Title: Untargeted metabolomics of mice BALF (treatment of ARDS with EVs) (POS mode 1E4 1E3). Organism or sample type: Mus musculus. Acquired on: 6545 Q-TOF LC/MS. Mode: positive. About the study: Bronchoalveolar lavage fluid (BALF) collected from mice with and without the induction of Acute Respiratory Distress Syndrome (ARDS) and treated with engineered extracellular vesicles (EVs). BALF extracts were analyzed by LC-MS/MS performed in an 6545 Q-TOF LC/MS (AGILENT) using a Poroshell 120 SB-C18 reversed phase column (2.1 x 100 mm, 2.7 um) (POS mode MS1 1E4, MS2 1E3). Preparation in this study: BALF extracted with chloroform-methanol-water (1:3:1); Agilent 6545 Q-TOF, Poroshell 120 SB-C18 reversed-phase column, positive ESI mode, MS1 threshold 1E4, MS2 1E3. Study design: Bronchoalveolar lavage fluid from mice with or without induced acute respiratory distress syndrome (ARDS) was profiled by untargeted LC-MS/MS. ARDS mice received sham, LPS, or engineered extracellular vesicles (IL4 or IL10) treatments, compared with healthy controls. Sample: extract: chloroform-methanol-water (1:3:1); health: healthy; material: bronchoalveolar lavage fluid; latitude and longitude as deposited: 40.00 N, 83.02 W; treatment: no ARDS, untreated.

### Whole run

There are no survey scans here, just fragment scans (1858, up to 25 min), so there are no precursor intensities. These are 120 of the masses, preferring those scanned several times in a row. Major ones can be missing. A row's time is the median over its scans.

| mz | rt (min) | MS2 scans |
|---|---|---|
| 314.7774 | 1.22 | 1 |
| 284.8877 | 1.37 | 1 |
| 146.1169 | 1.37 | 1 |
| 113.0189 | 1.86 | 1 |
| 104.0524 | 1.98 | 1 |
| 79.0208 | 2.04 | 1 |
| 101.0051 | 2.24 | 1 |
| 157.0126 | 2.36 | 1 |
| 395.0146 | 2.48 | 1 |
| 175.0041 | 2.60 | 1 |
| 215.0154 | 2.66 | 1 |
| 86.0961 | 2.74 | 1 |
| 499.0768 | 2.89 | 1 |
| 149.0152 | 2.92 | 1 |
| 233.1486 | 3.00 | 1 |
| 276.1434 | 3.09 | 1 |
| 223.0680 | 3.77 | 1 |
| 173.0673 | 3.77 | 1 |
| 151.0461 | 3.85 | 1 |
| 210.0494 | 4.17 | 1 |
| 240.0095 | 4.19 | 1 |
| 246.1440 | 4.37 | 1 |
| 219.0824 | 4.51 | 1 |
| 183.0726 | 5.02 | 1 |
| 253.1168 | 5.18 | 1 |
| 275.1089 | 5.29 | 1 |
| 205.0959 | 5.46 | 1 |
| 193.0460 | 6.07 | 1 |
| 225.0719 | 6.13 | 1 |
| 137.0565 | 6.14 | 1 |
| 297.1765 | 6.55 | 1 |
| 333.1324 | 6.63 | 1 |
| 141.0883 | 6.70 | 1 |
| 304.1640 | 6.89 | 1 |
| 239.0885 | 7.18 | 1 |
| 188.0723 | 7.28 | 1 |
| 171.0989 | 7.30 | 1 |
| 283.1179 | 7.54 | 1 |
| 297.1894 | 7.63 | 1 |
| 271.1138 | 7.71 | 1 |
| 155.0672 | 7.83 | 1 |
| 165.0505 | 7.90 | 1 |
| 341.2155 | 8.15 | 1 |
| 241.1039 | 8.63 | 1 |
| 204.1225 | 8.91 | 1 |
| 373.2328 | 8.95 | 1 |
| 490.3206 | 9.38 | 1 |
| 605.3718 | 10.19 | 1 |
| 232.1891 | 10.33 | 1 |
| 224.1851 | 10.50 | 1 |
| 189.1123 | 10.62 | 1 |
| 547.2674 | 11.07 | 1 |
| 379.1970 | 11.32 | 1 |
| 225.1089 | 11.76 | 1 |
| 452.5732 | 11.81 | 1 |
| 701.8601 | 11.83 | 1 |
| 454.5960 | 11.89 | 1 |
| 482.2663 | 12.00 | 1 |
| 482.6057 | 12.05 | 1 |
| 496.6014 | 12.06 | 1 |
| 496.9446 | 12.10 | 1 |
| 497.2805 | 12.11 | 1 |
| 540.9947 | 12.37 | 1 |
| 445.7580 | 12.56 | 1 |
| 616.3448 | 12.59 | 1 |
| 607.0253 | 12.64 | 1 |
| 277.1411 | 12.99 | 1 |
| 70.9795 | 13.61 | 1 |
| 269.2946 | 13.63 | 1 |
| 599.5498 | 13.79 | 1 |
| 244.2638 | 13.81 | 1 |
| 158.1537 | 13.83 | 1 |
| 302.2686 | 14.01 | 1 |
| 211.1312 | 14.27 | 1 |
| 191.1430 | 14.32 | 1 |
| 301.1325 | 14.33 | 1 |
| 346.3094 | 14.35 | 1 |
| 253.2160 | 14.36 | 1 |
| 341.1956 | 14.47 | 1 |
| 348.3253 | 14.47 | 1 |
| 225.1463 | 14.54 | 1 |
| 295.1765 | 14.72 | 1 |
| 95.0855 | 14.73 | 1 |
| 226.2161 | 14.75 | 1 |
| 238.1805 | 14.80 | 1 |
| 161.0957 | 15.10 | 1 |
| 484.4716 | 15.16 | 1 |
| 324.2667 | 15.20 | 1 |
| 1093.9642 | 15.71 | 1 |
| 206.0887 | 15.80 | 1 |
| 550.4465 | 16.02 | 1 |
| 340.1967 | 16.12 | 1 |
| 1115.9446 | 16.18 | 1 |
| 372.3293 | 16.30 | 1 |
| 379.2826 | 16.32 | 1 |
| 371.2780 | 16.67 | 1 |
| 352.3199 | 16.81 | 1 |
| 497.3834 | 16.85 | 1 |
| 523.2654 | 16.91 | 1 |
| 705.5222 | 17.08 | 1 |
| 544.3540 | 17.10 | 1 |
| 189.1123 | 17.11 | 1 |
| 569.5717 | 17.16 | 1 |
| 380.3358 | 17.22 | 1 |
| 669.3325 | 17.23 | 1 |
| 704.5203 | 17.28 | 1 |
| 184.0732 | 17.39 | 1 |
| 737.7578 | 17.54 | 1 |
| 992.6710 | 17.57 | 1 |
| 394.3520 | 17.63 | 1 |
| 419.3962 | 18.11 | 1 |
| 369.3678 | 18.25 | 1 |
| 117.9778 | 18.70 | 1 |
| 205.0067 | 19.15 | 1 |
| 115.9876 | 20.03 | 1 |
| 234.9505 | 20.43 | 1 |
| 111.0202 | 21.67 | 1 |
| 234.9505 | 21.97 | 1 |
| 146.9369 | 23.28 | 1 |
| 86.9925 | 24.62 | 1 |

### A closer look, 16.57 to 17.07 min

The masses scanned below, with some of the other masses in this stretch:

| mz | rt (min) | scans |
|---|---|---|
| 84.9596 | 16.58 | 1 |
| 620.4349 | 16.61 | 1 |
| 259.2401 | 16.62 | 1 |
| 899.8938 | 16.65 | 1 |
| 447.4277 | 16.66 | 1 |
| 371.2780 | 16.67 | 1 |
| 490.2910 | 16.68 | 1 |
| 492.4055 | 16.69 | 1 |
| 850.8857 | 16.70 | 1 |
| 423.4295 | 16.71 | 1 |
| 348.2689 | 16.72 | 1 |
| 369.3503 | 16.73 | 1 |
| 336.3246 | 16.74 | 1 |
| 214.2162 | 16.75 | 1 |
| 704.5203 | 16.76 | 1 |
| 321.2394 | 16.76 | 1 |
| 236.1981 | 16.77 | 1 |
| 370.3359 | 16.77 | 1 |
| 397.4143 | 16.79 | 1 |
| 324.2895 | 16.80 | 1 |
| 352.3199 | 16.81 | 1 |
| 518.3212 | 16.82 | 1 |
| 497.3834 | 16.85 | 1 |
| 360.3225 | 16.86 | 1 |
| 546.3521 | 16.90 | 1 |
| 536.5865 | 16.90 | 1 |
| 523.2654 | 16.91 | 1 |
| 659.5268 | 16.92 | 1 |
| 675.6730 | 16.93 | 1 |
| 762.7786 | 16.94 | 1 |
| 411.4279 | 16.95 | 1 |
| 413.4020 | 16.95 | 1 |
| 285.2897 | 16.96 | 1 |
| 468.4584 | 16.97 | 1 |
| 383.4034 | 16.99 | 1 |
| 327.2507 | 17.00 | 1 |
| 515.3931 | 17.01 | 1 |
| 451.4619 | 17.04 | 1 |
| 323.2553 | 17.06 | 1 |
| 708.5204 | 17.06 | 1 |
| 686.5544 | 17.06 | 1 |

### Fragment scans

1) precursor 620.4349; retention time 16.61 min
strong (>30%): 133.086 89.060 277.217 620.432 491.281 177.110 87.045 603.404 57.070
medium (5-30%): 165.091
The ion is C32H62NO10+. Confidence 0.99. Class: Benzene and substituted derivatives.
Peaks: 620.432 = precursor; 603.404 = C32H59O10+ (NH3 lost); 491.281 = C24H43O10+ (C8H19N lost); 277.217 = C18H29O2+; 177.110 = C8H17O4+; 165.091 = C10H13O2+; 133.086 = C6H13O3+; 89.060 = C4H9O2+; 87.045 = C4H7O2+; 57.070 = C4H9+

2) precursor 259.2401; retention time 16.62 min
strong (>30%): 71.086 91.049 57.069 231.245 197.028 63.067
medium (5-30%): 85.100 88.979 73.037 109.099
Neutral losses: CO to 231.245.

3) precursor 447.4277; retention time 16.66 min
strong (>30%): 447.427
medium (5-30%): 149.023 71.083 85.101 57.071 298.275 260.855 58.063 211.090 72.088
Tentative composition C27H56N2NaO+. This ion alone may not settle the call.

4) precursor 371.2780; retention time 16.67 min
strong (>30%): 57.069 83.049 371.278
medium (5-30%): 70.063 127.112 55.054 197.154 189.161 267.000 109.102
Tentative composition C21H39O5+. Confidence 0.80.
Peaks: 371.278 = precursor; 197.154 = C12H21O2+ (C9H18O3 lost); 127.112 = C8H15O+; 109.102 = C8H13+; 83.049 = C5H7O+; 57.069 = C4H9+; 55.054 = C4H7+

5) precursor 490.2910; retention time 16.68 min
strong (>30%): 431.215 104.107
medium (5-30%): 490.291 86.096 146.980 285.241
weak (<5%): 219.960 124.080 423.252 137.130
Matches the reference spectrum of LPC 14:0: C22H46NO7P, ion [M+Na]+. Class: lysophosphatidylcholine.
Peaks: 490.291 = precursor; 431.215 = C19H37NaO7P+ (C3H9N lost); 285.241 = C17H33O3+; 104.107 = C5H14NO+; 86.096 = C5H12N+

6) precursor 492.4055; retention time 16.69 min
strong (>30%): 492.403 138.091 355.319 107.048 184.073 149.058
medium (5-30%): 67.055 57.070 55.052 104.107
Candidate ion formulas, none certain: C30H54NO4+, score 0.35; C27H58NO4S+, score 0.17.

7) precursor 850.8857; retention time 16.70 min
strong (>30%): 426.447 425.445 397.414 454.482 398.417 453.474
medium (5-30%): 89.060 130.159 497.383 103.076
Unknown.

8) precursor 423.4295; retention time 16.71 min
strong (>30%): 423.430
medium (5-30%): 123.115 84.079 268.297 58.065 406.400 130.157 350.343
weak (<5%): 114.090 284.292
The ion is C27H55N2O+. This scan alone may not settle the call.

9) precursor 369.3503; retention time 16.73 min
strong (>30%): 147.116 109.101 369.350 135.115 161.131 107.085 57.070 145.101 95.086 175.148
The ion is C27H45+. Confidence 1.00. Class: Steroids and steroid derivatives.
Peaks: 369.350 = precursor; 175.148 = C13H19+ (C14H26 lost); 161.131 = C12H17+; 147.116 = C11H15+; 145.101 = C11H13+; 135.115 = C10H15+; 109.101 = C8H13+; 107.085 = C8H11+; 95.086 = C7H11+; 57.070 = C4H9+

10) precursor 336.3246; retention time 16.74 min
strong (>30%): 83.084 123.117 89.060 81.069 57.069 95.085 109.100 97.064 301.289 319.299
Likely the lipid FA 22:2 amide (C22H41NO, [M+H]+). Confidence 0.74.
Peaks: 319.299 = C22H39O+ (NH3 lost); 301.289 = C22H37+ (H2O + NH3 lost); 123.117 = C9H15+; 109.100 = C8H13+; 97.064 = C6H9O+; 95.085 = C7H11+; 83.084 = C6H11+; 81.069 = C6H9+; 57.069 = C4H9+

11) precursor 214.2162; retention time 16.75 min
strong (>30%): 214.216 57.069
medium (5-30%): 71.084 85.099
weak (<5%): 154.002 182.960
The ion is C13H28NO+. Confidence 1.00.
Peaks: 214.216 = precursor; 71.084 = C5H11+ (C8H17NO lost); 57.069 = C4H9+ (C9H19NO lost)

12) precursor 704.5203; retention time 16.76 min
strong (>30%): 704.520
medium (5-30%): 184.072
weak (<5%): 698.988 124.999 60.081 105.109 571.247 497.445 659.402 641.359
[M+H]+ of PC 30:1, C38H74NO8P (rule-based lipid annotation). Sum composition; the individual chains are not resolved.
Peaks: 704.520 = precursor; 184.072 = C5H15NO4P+; 124.999 = C2H6O4P+; 60.081 = C3H10N+

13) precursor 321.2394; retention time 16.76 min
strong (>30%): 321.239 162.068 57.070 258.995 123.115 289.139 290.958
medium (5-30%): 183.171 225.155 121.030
Unknown.

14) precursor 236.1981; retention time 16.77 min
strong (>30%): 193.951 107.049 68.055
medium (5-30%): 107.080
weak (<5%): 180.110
The ion is C13H27NNaO+. This ion alone may not settle the call. Much of the strong signal is not assigned to this ion.

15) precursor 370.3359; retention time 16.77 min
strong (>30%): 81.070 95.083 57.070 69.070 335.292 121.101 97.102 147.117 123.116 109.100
No confident match or formula.

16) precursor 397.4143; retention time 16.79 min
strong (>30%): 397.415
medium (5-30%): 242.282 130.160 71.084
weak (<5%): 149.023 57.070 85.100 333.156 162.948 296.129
Ion C25H53N2O+, likely [M+H]+ of C25H52N2O; structure open. Confidence 0.91.
Peaks: 397.415 = precursor; 242.282 = C16H36N+ (C9H17NO lost); 85.100 = C6H13+; 71.084 = C5H11+; 57.070 = C4H9+
Possible structures for C25H52N2O [M+H]+ (probability): CCCCCCCCCCCCCCCCNC(=O)NCCCCCCCC (in silico) (0.12); 1,1,3-trioctylurea, CCCCCCCCNC(=O)N(CCCCCCCC)CCCCCCCC (0.08); something else (0.80)

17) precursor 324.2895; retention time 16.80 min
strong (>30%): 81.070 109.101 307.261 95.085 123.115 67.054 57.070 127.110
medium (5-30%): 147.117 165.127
Ion C20H38NO2+, likely [M+NH4]+ of C20H34O2; structure open. Confidence 0.81.
Peaks: 307.261 = C20H35O2+ (NH3 lost); 165.127 = C11H17O+ (C9H21NO lost); 147.117 = C11H15+; 127.110 = C8H15O+ (C12H23NO lost); 123.115 = C9H15+; 109.101 = C8H13+; 95.085 = C7H11+; 81.070 = C6H9+; 67.054 = C5H7+; 57.070 = C4H9+

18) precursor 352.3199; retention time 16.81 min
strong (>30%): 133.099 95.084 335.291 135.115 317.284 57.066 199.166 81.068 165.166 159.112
The ion is C22H42NO2+. Much of the strong signal is not assigned to this ion.

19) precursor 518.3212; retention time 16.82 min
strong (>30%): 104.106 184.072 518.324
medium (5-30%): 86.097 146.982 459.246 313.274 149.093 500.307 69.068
Ion C26H49NO7P+, likely [M+H]+ of C26H48NO7P; structure open. Confidence 0.84. Class: Glycerophospholipids.
Peaks: 518.324 = precursor; 459.246 = C23H40O7P+ (C3H9N lost); 313.274 = C19H37O3+; 184.072 = C5H15NO4P+; 104.106 = C5H14NO+; 86.097 = C5H12N+

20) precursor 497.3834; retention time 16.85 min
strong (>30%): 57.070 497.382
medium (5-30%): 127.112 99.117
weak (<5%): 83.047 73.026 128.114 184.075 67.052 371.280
[M+H-H2O]+ of C29H54O7; a weak lead is CCCCC(CC)C(=O)OCC(CO)(COC(=O)C(CC)CCCC)COC(=O)C(CC)CCCC or something close to it. Confidence 0.51.
Peaks: 497.382 = precursor; 127.112 = C8H15O+; 99.117 = C7H15+; 57.070 = C4H9+
Possible structures for C29H54O7 [M+H-H2O]+ (probability): CCCCC(CC)C(=O)OCC(CO)(COC(=O)C(CC)CCCC)COC(=O)C(CC)CCCC (0.30); CCCC(CCC)C(=O)OCC(CO)(COC(=O)C(CCC)CCC)COC(=O)C(CCC)CCC (in silico) (0.05); something else (0.65)

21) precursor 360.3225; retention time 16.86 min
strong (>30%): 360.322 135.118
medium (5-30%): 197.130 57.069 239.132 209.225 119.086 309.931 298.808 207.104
The ion is C22H43NNaO+. This ion alone may not settle the call.

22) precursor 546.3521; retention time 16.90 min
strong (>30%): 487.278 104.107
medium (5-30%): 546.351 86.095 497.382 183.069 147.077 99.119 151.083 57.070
Likely the lipid LPC 18:0 (C26H54NO7P, [M+Na]+). Confidence 0.76.
Peaks: 546.351 = precursor; 487.278 = C23H45NaO7P+ (C3H9N lost); 104.107 = C5H14NO+; 86.095 = C5H12N+; 57.070 = C4H9+

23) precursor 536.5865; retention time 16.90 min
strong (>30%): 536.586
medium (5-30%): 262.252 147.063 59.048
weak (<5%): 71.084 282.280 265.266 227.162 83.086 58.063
No annotation.

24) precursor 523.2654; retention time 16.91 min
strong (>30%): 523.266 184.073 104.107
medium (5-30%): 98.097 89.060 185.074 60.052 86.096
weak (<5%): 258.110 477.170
No annotation.

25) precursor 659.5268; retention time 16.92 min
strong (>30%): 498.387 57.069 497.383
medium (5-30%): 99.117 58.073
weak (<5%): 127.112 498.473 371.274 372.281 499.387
Tentative composition C37H72NO8+. The selected precursor is its M+1 isotope peak. Confidence 0.71.

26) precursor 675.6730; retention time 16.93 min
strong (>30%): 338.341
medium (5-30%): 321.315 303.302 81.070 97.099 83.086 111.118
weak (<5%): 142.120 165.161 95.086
The ion is C44H87N2O2+. Confidence 0.98.
Peaks: 338.341 = C22H44NO+; 321.315 = C22H41O+; 111.118 = C8H15+; 95.086 = C7H11+; 83.086 = C6H11+; 81.070 = C6H9+

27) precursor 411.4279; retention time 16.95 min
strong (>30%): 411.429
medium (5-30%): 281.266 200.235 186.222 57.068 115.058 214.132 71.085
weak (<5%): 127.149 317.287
No confident match or formula.

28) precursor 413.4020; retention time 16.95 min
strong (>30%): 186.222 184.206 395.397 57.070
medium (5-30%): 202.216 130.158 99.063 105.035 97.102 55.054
Not annotated.

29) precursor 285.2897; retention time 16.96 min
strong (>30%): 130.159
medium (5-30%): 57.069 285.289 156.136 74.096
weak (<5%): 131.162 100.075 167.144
[M+H]+ of C17H36N2O, probably 1,1,3,3-Tetrabutylurea, CCCCN(CCCC)C(O)=[N+](CCCC)CCCC. Confidence 0.72.
Peaks: 285.289 = precursor; 130.159 = C8H20N+ (C9H17NO lost); 74.096 = C4H12N+; 57.069 = C4H9+
Possible structures for C17H37N2O [M+H]+ (probability): 1,1,3,3-Tetrabutylurea, CCCCN(CCCC)C(O)=[N+](CCCC)CCCC (0.72); something else (0.28)

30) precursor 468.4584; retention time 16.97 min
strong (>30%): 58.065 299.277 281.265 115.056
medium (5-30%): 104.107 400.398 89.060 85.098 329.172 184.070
Neutral losses: C5H8 to 400.398.

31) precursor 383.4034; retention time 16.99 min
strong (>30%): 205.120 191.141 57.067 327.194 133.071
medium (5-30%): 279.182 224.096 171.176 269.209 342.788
No annotation.

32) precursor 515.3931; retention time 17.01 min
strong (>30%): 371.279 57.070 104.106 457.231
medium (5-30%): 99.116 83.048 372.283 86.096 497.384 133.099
Ion C29H55O7+, likely [M+H]+ of C29H54O7; structure open. Confidence 0.94. Class: Fatty Acyls.
Peaks: 497.384 = C29H53O6+ (H2O lost); 371.279 = C21H39O5+ (C8H16O2 lost); 99.116 = C7H15+; 83.048 = C5H7O+; 57.070 = C4H9+
Possible structures for C29H54O7 [M+H]+ (probability): CCCCC(CC)C(=O)OCC(CO)(COC(=O)C(CC)CCCC)COC(=O)C(CC)CCCC (0.41); CCCC(CCC)C(=O)OCC(CO)(COC(=O)C(CCC)CCC)COC(=O)C(CCC)CCC (in silico) (0.08); something else (0.51)

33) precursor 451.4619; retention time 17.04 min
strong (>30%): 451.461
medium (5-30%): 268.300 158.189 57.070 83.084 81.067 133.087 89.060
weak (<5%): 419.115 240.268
Unknown.

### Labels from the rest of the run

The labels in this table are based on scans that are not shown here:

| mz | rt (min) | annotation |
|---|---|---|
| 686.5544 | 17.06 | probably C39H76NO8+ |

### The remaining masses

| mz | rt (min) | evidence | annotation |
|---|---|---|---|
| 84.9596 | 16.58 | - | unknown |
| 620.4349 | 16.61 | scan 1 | C32H62NO10+ |
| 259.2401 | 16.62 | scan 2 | unknown |
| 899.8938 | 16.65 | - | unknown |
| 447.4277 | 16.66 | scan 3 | tentatively C27H56N2NaO+ |
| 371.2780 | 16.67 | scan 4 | tentatively C21H39O5+ |
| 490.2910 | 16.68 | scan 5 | putatively LPC 14:0, C22H46NO7P [M+Na]+ |
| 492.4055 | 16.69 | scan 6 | unknown |
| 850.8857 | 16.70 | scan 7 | unknown |
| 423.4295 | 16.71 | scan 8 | probably C27H55N2O+ |
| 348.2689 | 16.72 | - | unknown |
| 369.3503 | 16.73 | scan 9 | C27H45+ |
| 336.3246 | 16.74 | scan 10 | likely FA 22:2 amide, C22H41NO [M+H]+, usually a lab contaminant |
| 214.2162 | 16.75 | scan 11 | C13H28NO+ |
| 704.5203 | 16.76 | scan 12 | PC 30:1, C38H74NO8P [M+H]+ |
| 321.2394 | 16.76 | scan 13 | unknown |
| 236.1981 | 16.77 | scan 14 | probably C13H27NNaO+ (the spectrum may be mixed) |
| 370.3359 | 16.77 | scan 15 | unknown |
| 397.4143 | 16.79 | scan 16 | probably C25H52N2O [M+H]+ |
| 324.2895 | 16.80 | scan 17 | probably C20H34O2 [M+NH4]+ |
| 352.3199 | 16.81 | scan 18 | probably C22H42NO2+ (the spectrum may be mixed) |
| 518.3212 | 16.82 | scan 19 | probably C26H48NO7P [M+H]+ |
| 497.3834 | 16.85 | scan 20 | tentatively CCCCC(CC)C(=O)OCC(CO)(COC(=O)C(CC)CCCC)COC(=O)C(CC)CCCC or an isomer, C29H54O7 [M+H-H2O]+, usually a lab contaminant |
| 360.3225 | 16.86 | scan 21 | probably C22H43NNaO+ |
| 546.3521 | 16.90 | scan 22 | likely LPC 18:0, C26H54NO7P [M+Na]+ |
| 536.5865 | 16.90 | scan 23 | unknown |
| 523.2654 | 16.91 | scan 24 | unknown |
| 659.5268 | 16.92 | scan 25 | perhaps an isotope peak of C37H72NO8+ |
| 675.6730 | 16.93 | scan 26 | C44H87N2O2+ |
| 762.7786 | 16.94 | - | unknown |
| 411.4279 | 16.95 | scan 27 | unknown |
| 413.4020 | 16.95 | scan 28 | unknown |
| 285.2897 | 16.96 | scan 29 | likely 1,1,3,3-Tetrabutylurea, C17H36N2O [M+H]+, usually a lab contaminant |
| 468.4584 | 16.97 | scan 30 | unknown |
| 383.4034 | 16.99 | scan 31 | unknown |
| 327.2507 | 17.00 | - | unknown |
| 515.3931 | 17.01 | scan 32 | probably C29H54O7 [M+H]+ |
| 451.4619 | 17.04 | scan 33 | unknown |
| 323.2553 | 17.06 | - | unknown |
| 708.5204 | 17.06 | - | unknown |